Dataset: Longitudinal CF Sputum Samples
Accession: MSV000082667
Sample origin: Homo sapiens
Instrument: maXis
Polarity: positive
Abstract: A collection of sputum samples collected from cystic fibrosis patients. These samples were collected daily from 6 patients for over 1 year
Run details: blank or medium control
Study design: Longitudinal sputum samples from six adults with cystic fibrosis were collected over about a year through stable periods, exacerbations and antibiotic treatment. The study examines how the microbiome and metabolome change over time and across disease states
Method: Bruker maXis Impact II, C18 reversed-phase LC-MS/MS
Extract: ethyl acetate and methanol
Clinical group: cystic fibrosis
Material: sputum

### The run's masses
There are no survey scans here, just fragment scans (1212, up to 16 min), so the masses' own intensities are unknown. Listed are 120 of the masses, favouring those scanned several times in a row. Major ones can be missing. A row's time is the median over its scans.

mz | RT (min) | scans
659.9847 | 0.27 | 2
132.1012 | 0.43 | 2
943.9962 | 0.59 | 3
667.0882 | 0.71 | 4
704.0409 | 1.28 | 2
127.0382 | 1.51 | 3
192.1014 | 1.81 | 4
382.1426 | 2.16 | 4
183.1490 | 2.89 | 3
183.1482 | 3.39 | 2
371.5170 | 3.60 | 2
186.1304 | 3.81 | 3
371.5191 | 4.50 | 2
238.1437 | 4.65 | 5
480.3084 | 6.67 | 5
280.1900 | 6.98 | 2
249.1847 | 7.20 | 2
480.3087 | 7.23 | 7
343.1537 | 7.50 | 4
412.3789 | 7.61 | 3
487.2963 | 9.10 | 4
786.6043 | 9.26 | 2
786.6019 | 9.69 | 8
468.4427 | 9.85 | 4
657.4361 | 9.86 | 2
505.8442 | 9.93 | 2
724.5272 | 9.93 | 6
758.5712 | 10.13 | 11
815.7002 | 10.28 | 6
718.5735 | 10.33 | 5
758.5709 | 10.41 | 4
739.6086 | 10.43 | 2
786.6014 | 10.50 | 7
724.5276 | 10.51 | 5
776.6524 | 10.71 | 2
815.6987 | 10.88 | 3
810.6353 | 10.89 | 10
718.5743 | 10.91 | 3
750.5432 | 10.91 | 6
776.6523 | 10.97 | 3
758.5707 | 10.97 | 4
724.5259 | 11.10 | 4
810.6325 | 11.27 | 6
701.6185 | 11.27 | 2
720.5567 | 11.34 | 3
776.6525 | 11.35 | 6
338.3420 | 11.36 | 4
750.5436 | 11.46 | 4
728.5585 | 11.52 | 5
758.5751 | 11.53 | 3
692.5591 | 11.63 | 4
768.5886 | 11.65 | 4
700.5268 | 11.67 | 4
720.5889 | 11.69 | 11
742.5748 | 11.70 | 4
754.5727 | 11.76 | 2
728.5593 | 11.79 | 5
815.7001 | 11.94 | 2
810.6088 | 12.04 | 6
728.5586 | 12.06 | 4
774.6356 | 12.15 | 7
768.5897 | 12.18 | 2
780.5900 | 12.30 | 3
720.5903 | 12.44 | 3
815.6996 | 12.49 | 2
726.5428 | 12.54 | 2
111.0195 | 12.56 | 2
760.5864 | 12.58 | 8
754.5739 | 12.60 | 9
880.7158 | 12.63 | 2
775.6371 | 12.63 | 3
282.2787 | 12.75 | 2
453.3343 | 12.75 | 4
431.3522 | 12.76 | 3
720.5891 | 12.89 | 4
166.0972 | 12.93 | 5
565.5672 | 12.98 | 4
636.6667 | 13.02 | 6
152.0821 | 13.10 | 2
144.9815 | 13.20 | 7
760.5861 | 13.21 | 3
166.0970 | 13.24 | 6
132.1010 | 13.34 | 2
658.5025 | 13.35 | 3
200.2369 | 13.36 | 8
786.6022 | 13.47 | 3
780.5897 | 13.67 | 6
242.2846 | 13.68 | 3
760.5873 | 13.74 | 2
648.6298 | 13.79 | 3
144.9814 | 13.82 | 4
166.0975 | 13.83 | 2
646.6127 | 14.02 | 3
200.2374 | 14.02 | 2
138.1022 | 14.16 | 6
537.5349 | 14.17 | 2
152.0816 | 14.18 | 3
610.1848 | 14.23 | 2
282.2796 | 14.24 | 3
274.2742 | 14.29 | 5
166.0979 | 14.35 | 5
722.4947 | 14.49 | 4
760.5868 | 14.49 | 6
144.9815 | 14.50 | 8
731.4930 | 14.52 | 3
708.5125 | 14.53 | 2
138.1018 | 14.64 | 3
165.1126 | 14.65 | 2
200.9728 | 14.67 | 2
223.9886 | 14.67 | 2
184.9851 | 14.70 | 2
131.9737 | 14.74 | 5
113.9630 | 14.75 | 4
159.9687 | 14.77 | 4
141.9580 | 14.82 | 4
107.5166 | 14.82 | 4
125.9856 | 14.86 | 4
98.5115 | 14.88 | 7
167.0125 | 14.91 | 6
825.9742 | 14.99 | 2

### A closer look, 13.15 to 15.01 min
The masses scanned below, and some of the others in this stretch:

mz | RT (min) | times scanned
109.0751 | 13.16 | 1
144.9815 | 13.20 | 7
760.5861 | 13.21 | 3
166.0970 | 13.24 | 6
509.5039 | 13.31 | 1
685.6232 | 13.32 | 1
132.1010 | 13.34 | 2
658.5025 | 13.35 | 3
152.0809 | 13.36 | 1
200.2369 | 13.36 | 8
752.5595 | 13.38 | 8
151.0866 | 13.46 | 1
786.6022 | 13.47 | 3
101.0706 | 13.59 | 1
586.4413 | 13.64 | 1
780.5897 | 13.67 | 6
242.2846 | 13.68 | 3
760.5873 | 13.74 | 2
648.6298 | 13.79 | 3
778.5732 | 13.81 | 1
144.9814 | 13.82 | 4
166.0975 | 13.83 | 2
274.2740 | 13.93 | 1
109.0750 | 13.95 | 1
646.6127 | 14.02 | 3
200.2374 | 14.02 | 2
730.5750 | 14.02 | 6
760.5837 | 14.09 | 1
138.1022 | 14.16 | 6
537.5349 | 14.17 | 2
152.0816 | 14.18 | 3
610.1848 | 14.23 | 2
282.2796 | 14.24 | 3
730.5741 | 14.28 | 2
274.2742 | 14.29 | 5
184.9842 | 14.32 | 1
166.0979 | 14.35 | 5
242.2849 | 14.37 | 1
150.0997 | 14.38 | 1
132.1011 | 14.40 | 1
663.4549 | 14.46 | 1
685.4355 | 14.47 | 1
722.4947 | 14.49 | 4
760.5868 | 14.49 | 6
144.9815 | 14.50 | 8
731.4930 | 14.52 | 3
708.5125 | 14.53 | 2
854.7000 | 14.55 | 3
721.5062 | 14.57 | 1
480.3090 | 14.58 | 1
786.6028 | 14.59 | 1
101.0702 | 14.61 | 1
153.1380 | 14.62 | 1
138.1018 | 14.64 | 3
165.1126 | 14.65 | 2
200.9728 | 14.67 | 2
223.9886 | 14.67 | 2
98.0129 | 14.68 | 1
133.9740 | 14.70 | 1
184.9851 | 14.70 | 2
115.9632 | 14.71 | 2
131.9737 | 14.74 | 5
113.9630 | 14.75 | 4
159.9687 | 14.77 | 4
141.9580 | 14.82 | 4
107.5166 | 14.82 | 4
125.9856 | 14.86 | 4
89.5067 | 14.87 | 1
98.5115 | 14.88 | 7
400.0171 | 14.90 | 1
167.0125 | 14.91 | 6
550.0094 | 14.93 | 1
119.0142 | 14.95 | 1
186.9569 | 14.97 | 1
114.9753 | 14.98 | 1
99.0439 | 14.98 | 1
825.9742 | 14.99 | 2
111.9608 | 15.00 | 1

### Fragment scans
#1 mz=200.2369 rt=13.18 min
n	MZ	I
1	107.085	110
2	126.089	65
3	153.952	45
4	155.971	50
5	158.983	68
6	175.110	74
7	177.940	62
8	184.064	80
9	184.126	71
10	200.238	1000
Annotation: Best ion formula, uncertain: C13H30N+.

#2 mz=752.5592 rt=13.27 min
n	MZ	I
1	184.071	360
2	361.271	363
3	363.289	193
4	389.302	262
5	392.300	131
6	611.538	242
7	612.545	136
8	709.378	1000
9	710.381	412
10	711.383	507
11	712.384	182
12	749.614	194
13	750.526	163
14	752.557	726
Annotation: The ion is C43H79NO7P+.

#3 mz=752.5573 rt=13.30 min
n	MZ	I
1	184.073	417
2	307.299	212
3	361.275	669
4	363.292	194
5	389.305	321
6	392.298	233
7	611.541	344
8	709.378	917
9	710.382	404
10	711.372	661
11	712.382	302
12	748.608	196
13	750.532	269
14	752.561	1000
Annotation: The ion is C43H79NO7P+.

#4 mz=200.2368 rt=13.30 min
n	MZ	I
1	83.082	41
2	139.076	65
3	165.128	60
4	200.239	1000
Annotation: The ion is C13H30N+.

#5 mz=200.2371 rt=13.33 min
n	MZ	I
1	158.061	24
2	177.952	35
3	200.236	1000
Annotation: The ion is C13H30N+. This scan alone may not settle the call.

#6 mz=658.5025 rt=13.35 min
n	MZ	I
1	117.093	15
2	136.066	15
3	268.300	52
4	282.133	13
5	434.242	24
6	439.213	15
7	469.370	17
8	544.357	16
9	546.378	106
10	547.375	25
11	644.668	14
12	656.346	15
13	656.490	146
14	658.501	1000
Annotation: Ranked ion formulas (unconfirmed): C40H68NO6+ 0.20.

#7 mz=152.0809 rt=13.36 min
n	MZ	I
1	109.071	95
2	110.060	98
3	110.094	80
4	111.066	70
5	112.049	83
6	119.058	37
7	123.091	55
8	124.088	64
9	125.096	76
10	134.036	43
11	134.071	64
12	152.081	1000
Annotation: Best ion formula, uncertain: C7H10N3O+.

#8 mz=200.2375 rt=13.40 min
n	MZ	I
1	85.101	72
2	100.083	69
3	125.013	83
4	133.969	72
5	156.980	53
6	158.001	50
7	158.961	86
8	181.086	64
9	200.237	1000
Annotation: Best ion formula, uncertain: C13H30N+. This scan alone may not settle the call.

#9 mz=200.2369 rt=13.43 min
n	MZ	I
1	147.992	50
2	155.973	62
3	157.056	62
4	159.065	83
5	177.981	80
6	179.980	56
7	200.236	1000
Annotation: Best ion formula, uncertain: C13H30N+.

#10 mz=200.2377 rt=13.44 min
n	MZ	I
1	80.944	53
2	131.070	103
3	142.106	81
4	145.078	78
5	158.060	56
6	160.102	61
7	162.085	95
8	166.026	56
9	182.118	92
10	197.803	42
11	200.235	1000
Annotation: Best ion formula, uncertain: C13H30N+. This scan alone may not settle the call.

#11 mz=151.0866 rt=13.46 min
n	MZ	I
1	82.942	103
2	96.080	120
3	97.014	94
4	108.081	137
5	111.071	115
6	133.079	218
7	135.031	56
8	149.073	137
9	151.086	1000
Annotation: Best ion formula, uncertain: C8H11N2O+.

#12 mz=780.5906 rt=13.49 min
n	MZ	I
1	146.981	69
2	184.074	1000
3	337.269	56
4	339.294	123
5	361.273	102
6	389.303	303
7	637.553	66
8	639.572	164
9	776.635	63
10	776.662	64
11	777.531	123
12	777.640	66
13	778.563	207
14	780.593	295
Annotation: Best ion formula, uncertain: C45H83NO7P+. Class: Glycerophospholipids.
Peak formulas, by exact mass:
361.273 C23H37O3+
389.303 C25H41O3+
639.572 C43H75O3+ loss of C2H8NO4P
780.593 C45H83NO7P+ precursor

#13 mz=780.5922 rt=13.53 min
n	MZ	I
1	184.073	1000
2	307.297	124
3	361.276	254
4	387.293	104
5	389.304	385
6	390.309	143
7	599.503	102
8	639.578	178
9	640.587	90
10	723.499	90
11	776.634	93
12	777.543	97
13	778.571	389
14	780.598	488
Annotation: Best ion formula, uncertain: C45H83NO7P+.
Peak formulas, by exact mass:
184.073 C5H15NO4P+
307.297 C21H39O+
389.304 C25H41O3+
599.503 C39H67O4+ loss of C6H16NO3P

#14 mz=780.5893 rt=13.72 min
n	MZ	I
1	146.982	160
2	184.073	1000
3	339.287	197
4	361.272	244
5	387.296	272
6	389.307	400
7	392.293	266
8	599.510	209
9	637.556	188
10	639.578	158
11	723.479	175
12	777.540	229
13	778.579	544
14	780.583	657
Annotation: C45H83NO7P+; most likely C45H82NO7P as [M+H]+. No structure assigned. Class: Glycerophospholipids.
Peak formulas, by exact mass:
184.073 C5H15NO4P+
339.287 C21H39O3+
361.272 C23H37O3+

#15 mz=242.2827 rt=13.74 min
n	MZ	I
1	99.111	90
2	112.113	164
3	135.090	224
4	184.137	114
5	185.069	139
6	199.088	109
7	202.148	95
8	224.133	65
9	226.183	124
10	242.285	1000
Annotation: Best ion formula, uncertain: C16H36N+. This scan alone may not settle the call.

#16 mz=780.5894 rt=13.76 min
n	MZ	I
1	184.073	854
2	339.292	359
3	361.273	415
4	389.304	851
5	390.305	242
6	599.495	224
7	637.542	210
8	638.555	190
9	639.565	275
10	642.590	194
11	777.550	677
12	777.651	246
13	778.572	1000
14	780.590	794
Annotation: Best ion formula, uncertain: C45H83NO7P+. Class: Glycerophospholipids.
Peak formulas, by exact mass:
184.073 C5H15NO4P+
361.273 C23H37O3+
389.304 C25H41O3+
780.590 C45H83NO7P+ precursor

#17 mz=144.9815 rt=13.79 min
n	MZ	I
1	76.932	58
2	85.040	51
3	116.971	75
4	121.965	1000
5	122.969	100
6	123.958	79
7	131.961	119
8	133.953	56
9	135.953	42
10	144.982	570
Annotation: Likely inorganic or metal-containing ion.

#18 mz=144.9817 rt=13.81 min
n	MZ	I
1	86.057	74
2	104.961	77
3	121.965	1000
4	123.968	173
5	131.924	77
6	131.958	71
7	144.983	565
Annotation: Likely inorganic or metal-containing ion.

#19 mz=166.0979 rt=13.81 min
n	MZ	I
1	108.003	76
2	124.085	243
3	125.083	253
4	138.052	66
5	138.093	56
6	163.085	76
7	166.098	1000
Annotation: C8H12N3O+; most likely C8H11N3O as [M+H]+. No structure assigned. This scan alone may not settle the call.
Peak formulas, by exact mass:
124.085 C6H10N3+ loss of C2H2O
166.098 C8H12N3O+ precursor
Chance of each structure for C8H11N3O [M+H]+:
5% CC(=O)Nc1cnc(C)nc1C (in silico)
5% N-(2,5-dimethylpyrimidin-4-yl)acetamide, CC(=O)Nc1nc(C)ncc1C (in silico)
4% N-(4,6-dimethylpyrimidin-2-yl)acetamide, CC(=O)Nc1nc(C)cc(C)n1
4% 1-(4,6-dimethyl-1,3,5-triazin-2-yl)propan-2-one, CC(=O)Cc1nc(C)nc(C)n1
82% other

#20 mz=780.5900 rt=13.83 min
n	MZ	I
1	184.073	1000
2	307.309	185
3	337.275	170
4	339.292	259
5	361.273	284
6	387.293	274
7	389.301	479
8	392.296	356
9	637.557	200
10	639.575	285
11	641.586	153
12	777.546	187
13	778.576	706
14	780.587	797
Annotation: Best ion formula, uncertain: C45H83NO7P+. Class: Glycerophospholipids.
Peak formulas, by exact mass:
184.073 C5H15NO4P+
361.273 C23H37O3+
389.301 C25H41O3+
641.586 C43H77O3+ loss of C2H6NO4P
780.587 C45H83NO7P+ precursor

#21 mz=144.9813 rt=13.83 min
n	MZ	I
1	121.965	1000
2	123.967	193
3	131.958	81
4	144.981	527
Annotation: Likely inorganic or metal-containing ion.

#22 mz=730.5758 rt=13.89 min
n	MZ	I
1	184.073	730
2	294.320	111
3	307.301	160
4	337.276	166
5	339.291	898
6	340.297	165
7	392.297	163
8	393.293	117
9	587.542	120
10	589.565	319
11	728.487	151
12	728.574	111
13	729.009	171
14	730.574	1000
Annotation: Best ion formula, uncertain: C41H81NO7P+.
Peak formulas, by exact mass:
184.073 C5H15NO4P+
307.301 C21H39O+
587.542 C39H71O3+
589.565 C36H78O3P+ loss of C5H3NO4
730.574 C41H81NO7P+ precursor

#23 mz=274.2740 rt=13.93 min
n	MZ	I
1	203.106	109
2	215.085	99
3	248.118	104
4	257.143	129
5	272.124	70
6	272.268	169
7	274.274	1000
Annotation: Best ion formula, uncertain: C16H36NO2+.

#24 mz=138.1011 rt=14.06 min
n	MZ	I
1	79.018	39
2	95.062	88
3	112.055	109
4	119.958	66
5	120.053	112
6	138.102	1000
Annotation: Best ion formula, uncertain: C7H12N3+. This scan alone may not settle the call.

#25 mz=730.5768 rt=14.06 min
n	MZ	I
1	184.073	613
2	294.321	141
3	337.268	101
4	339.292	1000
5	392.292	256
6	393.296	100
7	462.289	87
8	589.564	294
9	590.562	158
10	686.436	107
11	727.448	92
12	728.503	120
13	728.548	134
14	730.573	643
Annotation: The ion is C41H81NO7P+. Class: Glycerophospholipids. This scan alone may not settle the call.
Peak formulas, by exact mass:
184.073 C5H15NO4P+
589.564 C36H78O3P+ loss of C5H3NO4
590.562 C35H77NO3P+ loss of C6H4O4
730.573 C41H81NO7P+ precursor

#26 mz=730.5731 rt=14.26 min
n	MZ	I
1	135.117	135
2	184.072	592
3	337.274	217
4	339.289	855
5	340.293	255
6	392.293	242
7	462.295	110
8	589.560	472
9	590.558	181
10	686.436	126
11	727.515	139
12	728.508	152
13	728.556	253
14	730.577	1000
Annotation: The ion is C41H81NO7P+. Class: Glycerophospholipids.
Peak formulas, by exact mass:
135.117 C10H15+
184.072 C5H15NO4P+
337.274 C21H37O3+
339.289 C21H39O3+
462.295 C23H45NO6P+
590.558 C35H77NO3P+ loss of C6H4O4
730.577 C41H81NO7P+ precursor

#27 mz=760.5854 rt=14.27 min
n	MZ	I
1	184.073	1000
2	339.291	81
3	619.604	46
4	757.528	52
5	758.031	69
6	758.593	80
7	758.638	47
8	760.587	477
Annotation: [M+H]+ of PC 34:1, C42H82NO8P (rule-based lipid annotation).
Peak formulas, by exact mass:
184.073 C5H15NO4P+
619.604 C41H79O3+ loss of CH4NO5P
760.587 C42H83NO8P+ precursor

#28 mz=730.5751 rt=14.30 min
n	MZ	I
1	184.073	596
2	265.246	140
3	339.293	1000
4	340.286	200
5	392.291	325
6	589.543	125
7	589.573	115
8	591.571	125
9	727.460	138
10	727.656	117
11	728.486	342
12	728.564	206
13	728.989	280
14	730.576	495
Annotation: The ion is C41H81NO7P+.
Peak formulas, by exact mass:
184.073 C5H15NO4P+
340.286 C20H38NO3+
591.571 C39H75O3+ loss of C2H6NO4P
730.576 C41H81NO7P+ precursor

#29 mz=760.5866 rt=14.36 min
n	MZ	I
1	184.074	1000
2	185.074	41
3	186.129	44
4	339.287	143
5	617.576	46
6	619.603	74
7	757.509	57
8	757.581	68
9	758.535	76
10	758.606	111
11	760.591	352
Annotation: Level 3: PC 34:1 | C42H82NO8P | [M+H]+.
Peak formulas, by exact mass:
186.129 C13H16N+
339.287 C21H39O3+
619.603 C41H79O3+ loss of CH4NO5P
760.591 C42H83NO8P+ precursor

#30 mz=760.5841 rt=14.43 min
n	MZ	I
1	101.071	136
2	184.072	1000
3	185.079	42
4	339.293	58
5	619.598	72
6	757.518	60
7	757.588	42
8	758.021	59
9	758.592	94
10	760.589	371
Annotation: Level 3: PC 34:1 | C42H82NO8P | [M+H]+.
Peak formulas, by exact mass:
184.072 C5H15NO4P+
185.079 C9H13O4+
619.598 C41H79O3+ loss of CH4NO5P
760.589 C42H83NO8P+ precursor

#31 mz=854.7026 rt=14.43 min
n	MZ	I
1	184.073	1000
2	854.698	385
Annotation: [M+H]+ of PC O-42:3, C50H96NO7P (rule-based lipid annotation).
Peak formulas, by exact mass:
184.073 C5H15NO4P+
854.698 C50H97NO7P+ precursor

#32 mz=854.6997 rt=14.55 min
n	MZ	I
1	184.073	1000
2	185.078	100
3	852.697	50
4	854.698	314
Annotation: Lipid: PC O-42:3 (C50H96NO7P, [M+H]+).
Peak formulas, by exact mass:
184.073 C5H15NO4P+
854.698 C50H97NO7P+ precursor

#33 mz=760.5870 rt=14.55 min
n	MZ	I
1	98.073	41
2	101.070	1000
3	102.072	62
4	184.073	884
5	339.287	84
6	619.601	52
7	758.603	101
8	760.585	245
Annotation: PC 34:1, C42H82NO8P, [M+H]+; phosphatidylcholine by its class-specific fragments.
Peak formulas, by exact mass:
184.073 C5H15NO4P+
339.287 C21H39O3+
619.601 C41H79O3+ loss of CH4NO5P
760.585 C42H83NO8P+ precursor

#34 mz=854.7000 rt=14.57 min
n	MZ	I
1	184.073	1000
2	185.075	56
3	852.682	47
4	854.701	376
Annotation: ether phosphatidylcholine; PC O-42:3; C50H96NO7P; [M+H]+.
Peak formulas, by exact mass:
184.073 C5H15NO4P+
854.701 C50H97NO7P+ precursor

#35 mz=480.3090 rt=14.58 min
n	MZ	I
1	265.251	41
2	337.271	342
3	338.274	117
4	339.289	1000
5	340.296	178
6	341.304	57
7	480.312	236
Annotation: Fragments are those of a lysophosphatidylethanolamine. Mass fits LPE 18:1, C23H46NO7P, as [M+H]+.
Peak formulas, by exact mass:
265.251 C18H33O+
337.271 C21H37O3+
339.289 C21H39O3+ loss of C2H8NO4P
341.304 C21H41O3+ loss of C2H6NO4P
480.312 C23H47NO7P+ precursor

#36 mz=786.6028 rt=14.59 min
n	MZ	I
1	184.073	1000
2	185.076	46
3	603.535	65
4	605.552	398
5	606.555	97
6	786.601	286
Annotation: Lipid: PC 36:2 (C44H84NO8P, [M+H]+).
Peak formulas, by exact mass:
184.073 C5H15NO4P+
603.535 C39H71O4+ loss of C5H14NO4P
605.552 C39H73O4+ loss of C5H12NO4P
786.601 C44H85NO8P+ precursor

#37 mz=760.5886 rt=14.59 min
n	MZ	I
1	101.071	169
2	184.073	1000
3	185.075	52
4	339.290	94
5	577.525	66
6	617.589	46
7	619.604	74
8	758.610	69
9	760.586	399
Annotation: [M+H]+ of PC 34:1, C42H82NO8P.
Peak formulas, by exact mass:
184.073 C5H15NO4P+
339.290 C21H39O3+
577.525 C34H74O4P+ loss of C8H9NO4
617.589 C41H77O3+ loss of CH6NO5P
619.604 C41H79O3+ loss of CH4NO5P
760.586 C42H83NO8P+ precursor

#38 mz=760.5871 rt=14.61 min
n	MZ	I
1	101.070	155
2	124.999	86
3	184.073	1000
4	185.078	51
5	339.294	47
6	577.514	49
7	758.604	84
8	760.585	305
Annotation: phosphatidylcholine; PC 34:1; C42H82NO8P; [M+H]+.
Peak formulas, by exact mass:
124.999 C2H6O4P+
184.073 C5H15NO4P+
760.585 C42H83NO8P+ precursor

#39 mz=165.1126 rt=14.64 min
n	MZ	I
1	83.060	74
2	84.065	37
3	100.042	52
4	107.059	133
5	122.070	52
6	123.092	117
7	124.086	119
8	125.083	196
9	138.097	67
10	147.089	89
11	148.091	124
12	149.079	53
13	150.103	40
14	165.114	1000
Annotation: The ion is C8H13N4+.
Peak formulas, by exact mass:
83.060 C4H7N2+ loss of C4H6N2
107.059 C6H7N2+ loss of C2H6N2
122.070 C6H8N3+ loss of C2H5N
123.092 C7H11N2+ loss of CH2N2
124.086 C6H10N3+ loss of C2H3N
125.083 C5H9N4+ loss of C3H4
165.114 C8H13N4+ precursor

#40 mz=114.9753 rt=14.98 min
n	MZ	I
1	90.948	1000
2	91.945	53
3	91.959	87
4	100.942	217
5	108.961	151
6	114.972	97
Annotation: Likely inorganic or metal-containing ion.

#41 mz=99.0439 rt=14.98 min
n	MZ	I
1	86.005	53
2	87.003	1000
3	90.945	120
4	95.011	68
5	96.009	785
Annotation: Best ion formula, uncertain: C5H7O2+. Much of the strong signal is not assigned to this ion.

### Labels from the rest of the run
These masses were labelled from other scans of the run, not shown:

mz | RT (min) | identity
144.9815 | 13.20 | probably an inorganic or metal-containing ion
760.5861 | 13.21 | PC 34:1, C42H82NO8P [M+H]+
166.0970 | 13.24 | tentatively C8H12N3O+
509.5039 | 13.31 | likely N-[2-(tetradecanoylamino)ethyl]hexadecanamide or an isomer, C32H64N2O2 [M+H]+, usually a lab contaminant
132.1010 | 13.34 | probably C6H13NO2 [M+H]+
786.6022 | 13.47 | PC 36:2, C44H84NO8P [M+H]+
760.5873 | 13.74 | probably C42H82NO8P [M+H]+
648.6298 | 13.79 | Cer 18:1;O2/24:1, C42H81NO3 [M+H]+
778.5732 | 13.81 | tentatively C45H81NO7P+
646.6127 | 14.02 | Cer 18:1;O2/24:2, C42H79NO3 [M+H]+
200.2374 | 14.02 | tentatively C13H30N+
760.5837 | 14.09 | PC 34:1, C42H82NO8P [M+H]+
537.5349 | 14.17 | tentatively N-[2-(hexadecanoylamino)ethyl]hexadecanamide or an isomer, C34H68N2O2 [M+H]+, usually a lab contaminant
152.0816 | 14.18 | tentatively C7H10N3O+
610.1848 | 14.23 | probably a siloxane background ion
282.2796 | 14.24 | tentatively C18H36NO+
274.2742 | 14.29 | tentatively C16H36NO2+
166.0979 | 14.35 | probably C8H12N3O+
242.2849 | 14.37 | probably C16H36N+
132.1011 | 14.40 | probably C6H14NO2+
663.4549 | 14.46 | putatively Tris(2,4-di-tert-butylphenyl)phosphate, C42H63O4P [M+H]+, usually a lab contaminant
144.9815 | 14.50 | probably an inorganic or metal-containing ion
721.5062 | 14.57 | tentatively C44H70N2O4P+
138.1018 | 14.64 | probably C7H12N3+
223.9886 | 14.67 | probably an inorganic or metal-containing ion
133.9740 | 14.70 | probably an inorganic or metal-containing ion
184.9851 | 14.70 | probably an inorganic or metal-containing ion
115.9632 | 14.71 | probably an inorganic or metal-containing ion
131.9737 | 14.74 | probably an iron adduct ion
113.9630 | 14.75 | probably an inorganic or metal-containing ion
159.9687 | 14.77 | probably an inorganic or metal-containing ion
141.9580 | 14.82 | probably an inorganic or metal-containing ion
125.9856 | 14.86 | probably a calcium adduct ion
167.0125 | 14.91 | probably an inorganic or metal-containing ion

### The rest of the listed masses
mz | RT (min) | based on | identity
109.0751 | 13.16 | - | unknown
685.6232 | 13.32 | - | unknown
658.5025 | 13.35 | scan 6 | unknown
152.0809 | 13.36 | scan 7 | tentatively C7H10N3O+
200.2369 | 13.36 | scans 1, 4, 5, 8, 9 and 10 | tentatively C13H30N+
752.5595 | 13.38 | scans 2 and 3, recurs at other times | probably C43H79NO7P+ (perhaps background, or a peak's tail)
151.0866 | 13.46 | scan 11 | tentatively C8H11N2O+
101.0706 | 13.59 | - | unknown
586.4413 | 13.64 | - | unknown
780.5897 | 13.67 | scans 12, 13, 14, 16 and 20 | probably C45H82NO7P [M+H]+
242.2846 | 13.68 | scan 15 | tentatively C16H36N+
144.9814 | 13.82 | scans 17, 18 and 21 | probably an inorganic or metal-containing ion
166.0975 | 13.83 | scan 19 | probably C8H11N3O [M+H]+
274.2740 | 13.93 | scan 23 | tentatively C16H36NO2+
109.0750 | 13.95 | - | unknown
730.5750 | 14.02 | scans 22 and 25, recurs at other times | tentatively C41H81NO7P+ (perhaps background, or a peak's tail)
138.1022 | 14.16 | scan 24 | tentatively C7H12N3+
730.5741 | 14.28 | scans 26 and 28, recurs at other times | C41H81NO7P+ (perhaps background, or a peak's tail)
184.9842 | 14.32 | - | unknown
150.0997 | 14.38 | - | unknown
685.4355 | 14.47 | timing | probably [M+Na]+ of the molecule that gives 663.4549 (putatively Tris(2,4-di-tert-butylphenyl)phosphate), usually a lab contaminant
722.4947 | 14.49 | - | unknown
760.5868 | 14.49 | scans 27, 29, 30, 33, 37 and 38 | PC 34:1, C42H82NO8P [M+H]+
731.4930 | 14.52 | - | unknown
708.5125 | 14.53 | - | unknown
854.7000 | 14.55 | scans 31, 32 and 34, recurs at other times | PC O-42:3, C50H96NO7P [M+H]+ (perhaps background, or a peak's tail)
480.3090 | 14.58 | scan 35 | LPE 18:1, C23H46NO7P [M+H]+
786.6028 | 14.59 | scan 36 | PC 36:2, C44H84NO8P [M+H]+
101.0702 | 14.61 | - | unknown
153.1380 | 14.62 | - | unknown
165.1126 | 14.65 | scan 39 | C8H13N4+
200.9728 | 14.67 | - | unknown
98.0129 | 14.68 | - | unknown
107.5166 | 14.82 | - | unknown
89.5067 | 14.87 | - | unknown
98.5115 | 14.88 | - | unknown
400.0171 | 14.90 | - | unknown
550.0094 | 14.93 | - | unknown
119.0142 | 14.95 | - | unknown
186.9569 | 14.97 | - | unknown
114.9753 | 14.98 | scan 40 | probably an inorganic or metal-containing ion
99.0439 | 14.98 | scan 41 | tentatively C5H7O2+ (the spectrum may be mixed)
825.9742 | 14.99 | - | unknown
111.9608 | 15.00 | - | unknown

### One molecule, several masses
- At 14.46 min, 2 masses probably come from one molecule, putatively Tris(2,4-di-tert-butylphenyl)phosphate (C42H63O4P), usually a lab contaminant: 663.4549 [M+H]+ and 685.4355 [M+Na]+.